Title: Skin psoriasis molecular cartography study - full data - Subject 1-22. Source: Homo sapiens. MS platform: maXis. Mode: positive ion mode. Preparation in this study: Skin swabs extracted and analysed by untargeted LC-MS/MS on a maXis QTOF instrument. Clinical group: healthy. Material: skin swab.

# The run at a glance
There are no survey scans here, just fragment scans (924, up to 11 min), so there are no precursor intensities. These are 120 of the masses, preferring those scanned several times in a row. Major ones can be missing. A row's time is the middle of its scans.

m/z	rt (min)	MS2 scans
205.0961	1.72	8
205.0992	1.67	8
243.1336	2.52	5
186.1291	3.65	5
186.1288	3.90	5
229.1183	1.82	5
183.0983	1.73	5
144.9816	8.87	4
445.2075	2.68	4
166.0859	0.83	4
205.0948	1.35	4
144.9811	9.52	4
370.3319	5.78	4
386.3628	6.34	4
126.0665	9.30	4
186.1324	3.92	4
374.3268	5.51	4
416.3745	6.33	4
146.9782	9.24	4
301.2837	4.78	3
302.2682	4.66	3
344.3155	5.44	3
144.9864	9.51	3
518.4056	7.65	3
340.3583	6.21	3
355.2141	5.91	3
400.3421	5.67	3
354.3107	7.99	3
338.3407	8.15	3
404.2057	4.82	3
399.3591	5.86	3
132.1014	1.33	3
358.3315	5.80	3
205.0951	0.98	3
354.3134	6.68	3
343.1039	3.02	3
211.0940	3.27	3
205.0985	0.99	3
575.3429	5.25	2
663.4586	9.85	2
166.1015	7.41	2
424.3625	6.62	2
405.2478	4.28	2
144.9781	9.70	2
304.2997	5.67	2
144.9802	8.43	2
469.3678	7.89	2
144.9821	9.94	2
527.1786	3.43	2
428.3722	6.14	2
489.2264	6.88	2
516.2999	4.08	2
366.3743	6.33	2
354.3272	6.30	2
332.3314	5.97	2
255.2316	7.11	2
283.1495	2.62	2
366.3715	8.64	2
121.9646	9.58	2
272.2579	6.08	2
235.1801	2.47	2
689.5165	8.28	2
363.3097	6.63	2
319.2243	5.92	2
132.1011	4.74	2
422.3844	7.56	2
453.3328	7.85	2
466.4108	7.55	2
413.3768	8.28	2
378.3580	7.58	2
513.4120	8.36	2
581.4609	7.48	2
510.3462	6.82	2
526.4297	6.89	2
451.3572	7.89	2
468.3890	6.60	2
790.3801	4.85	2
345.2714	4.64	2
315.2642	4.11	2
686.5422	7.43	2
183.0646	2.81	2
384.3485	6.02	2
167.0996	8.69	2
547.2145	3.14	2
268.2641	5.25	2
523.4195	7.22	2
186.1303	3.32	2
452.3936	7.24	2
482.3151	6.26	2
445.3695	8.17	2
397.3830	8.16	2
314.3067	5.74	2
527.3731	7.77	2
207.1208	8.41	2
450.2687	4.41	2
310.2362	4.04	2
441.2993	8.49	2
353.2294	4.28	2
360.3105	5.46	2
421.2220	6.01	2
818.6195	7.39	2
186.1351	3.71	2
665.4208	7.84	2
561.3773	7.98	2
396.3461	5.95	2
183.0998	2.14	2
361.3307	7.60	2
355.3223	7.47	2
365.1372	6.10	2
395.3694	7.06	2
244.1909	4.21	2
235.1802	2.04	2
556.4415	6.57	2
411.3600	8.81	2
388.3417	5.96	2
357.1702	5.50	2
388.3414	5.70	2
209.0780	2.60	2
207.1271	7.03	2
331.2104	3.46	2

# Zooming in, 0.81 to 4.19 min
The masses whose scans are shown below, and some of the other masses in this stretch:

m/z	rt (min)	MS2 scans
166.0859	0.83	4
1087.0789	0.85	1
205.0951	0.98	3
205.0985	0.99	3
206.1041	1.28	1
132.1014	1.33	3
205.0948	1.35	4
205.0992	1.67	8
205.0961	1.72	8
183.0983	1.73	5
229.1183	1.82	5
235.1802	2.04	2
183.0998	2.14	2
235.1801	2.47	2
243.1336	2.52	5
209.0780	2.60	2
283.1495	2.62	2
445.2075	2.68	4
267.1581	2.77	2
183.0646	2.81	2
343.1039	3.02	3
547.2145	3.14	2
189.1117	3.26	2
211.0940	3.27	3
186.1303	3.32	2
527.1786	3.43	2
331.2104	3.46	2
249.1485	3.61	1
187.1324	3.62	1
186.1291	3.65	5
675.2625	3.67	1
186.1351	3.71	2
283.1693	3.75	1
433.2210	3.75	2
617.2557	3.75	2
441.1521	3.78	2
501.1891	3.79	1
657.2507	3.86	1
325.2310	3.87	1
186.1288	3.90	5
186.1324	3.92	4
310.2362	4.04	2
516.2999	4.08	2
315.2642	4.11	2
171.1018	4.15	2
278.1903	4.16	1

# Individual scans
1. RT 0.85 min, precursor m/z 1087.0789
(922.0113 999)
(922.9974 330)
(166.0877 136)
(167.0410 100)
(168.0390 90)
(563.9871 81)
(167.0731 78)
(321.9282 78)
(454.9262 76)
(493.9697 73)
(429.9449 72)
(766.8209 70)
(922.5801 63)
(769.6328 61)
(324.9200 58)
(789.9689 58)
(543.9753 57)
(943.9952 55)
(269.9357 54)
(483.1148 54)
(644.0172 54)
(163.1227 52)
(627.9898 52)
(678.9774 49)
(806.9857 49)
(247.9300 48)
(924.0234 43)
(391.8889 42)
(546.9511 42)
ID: By mass alone: 168.0390 C6H6N3O3+, 163.1227 C10H15N2+.

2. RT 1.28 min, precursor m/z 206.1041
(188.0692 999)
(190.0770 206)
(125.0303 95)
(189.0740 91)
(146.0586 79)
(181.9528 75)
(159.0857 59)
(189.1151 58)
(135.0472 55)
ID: Unassigned.

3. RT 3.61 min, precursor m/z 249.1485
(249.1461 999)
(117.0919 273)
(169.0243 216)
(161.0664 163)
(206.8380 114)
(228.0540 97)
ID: C15H21O3+; most likely C15H20O3 as [M+H]+. No structure assigned.

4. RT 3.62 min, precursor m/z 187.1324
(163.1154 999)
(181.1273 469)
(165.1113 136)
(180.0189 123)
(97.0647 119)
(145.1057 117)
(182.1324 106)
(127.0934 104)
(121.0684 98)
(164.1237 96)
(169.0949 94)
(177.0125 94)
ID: The ion is C10H19O3+. A better scan would help confirm this. Much of the strong signal is not assigned to this ion.

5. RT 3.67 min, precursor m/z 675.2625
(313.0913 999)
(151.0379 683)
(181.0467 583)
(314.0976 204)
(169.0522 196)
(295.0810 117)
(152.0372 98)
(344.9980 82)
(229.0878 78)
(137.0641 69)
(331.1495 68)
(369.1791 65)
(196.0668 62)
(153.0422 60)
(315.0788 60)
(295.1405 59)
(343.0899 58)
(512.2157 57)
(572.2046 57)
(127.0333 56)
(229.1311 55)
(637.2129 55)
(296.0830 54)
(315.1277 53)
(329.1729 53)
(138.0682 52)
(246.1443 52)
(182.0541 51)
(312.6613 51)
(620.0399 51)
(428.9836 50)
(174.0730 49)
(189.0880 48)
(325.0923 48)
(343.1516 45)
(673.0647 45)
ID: Tentatively COc1cc(CC(CO)C(CO)Cc2ccc(OC3OC(COC(=O)c4ccc(O)c(OC)c4)C(O)C(O)C3O)c(OC)c2)ccc1O or a related isomer (C34H42O14, [M+H]+). (p = 0.53)

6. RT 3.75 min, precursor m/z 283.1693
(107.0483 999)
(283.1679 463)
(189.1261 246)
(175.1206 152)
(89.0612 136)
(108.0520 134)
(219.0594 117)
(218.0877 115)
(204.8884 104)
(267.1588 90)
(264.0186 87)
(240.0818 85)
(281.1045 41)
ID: Best ion formula, uncertain: C19H23O2+. (p = 0.82)

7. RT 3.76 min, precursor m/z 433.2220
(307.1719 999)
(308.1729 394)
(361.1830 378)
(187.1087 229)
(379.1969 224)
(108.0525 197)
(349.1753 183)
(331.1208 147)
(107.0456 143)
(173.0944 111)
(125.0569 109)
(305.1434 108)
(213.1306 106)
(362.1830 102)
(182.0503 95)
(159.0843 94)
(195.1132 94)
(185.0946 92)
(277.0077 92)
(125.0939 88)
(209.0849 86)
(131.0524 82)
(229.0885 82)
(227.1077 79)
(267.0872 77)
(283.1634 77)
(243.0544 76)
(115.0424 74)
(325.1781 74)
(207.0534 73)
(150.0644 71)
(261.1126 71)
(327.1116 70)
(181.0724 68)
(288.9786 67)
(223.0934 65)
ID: Best ion formula, uncertain: C24H33O7+. A better scan would help confirm this. Much of the strong signal is not assigned to this ion.

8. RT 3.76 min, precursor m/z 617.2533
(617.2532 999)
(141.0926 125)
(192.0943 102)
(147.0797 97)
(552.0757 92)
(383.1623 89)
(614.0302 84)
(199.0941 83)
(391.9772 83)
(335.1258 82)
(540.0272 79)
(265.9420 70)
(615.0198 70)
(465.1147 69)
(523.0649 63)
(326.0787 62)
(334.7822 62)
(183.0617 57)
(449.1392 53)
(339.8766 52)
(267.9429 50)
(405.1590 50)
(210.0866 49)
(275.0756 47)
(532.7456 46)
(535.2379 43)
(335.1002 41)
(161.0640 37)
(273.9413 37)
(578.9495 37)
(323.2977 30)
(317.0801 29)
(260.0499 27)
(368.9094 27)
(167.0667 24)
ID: Best ion formula, uncertain: C30H42NaO12+. A better scan would help confirm this.

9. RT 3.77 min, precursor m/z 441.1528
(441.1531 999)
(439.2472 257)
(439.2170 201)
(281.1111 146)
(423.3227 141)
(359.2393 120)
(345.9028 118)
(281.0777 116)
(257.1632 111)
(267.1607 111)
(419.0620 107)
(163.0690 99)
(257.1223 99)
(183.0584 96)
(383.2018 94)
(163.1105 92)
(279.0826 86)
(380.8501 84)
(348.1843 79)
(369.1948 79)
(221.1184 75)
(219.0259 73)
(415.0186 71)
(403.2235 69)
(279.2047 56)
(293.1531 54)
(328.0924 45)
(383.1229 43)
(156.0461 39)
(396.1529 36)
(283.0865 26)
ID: Best ion formula, uncertain: C22H26NaO8+. A better scan would help confirm this.

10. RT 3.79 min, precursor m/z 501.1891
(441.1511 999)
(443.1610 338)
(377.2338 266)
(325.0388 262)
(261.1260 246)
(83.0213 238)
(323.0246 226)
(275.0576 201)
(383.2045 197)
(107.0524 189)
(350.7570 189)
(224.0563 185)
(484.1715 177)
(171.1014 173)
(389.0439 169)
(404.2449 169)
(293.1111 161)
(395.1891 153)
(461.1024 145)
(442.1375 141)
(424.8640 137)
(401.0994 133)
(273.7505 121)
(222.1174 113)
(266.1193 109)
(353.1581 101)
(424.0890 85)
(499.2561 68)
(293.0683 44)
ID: Best ion formula, uncertain: C25H34KO8+. Another ion of the same compound would help confirm this. Much of the strong signal is not assigned to this ion.

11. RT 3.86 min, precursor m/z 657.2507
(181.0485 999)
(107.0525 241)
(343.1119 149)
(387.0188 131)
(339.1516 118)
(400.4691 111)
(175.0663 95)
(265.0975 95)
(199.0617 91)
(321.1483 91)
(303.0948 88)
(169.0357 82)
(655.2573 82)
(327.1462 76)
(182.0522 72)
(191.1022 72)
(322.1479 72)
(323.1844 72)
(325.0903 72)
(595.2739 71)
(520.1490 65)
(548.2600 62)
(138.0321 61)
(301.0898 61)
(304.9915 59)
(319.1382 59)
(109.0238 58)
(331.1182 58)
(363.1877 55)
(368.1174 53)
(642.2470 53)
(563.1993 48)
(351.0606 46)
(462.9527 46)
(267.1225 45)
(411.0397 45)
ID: Best ion formula, uncertain: C34H41O13+. A better scan would help confirm this. (p = 0.81)

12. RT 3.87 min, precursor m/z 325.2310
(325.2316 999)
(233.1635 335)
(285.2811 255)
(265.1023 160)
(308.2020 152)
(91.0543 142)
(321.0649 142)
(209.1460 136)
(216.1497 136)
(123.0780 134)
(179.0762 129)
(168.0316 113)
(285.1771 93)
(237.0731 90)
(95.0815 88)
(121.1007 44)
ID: By mass alone: 121.1007 C9H13+, 91.0543 C7H7+.

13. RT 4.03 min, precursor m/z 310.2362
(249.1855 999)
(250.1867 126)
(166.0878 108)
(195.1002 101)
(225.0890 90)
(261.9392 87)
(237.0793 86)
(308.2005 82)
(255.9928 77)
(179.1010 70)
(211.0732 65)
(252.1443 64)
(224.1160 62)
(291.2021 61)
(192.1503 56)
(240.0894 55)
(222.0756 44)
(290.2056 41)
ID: Ranked ion formulas (unconfirmed): C18H32NO3+, score 0.09.

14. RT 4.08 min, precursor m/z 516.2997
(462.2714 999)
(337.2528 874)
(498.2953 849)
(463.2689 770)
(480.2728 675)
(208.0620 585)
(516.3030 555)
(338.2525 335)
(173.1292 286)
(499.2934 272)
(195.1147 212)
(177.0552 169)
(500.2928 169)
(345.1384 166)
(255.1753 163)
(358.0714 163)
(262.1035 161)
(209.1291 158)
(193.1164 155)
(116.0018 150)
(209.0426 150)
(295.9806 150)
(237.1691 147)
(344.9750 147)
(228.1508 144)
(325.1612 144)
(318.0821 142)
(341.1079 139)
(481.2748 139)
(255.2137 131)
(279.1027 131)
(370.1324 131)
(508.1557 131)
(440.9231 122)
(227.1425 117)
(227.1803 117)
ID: The ion is C26H46NO7S+. A better scan would help confirm this.

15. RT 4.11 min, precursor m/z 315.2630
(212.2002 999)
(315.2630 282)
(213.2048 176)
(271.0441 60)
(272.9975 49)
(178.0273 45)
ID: Best ion formula, uncertain: C17H35N2O3+. A better scan would help confirm this. (p = 0.84)

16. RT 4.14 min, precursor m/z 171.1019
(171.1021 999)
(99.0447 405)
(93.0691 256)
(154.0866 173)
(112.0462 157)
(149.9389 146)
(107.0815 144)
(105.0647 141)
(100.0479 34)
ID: C9H15O3+; most likely C9H14O3 as [M+H]+. No structure assigned.

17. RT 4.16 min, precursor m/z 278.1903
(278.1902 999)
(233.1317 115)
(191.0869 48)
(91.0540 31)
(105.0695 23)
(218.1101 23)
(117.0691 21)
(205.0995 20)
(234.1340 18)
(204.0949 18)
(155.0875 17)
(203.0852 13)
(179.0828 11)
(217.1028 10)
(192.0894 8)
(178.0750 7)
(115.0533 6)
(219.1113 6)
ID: The ion is C20H24N+. A better scan would help confirm this. (p = 0.98)

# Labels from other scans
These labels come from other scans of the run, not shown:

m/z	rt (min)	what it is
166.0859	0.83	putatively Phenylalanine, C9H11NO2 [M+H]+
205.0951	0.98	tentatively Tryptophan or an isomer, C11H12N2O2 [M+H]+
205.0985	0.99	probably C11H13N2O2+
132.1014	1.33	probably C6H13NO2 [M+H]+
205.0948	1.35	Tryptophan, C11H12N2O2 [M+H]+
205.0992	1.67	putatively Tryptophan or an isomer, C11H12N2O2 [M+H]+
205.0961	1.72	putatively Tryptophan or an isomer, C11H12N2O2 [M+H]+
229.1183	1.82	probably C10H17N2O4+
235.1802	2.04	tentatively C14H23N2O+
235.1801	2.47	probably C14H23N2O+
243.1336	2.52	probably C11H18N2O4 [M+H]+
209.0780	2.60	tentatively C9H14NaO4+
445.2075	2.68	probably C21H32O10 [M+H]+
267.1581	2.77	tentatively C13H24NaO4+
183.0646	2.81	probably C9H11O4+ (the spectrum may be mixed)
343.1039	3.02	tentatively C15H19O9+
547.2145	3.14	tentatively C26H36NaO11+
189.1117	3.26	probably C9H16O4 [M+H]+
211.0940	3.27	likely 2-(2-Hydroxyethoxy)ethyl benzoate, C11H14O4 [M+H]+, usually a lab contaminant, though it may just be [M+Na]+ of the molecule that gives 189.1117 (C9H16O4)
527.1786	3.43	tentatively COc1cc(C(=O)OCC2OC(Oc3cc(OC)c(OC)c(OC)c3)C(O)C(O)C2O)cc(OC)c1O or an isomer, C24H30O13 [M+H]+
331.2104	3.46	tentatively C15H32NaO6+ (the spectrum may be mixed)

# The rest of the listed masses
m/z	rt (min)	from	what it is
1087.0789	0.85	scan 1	unassigned
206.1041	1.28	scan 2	unassigned
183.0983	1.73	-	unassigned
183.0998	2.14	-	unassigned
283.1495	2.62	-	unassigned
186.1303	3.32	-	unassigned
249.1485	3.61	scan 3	probably C15H20O3 [M+H]+
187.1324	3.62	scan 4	probably C10H19O3+ (the spectrum may be mixed)
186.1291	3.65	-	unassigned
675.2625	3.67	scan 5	tentatively COc1cc(CC(CO)C(CO)Cc2ccc(OC3OC(COC(=O)c4ccc(O)c(OC)c4)C(O)C(O)C3O)c(OC)c2)ccc1O or an isomer, C34H42O14 [M+H]+
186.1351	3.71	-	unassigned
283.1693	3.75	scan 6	tentatively C19H23O2+
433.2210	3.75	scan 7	tentatively C24H33O7+ (the spectrum may be mixed)
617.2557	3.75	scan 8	tentatively C30H42NaO12+
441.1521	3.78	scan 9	tentatively C22H26NaO8+
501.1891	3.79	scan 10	tentatively C25H34KO8+ (the spectrum may be mixed)
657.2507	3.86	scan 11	tentatively C34H41O13+
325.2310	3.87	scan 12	unassigned
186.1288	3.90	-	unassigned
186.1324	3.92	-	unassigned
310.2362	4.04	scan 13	unassigned
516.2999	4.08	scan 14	probably C26H46NO7S+
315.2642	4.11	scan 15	tentatively C17H35N2O3+
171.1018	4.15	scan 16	probably C9H14O3 [M+H]+
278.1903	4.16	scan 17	probably C20H24N+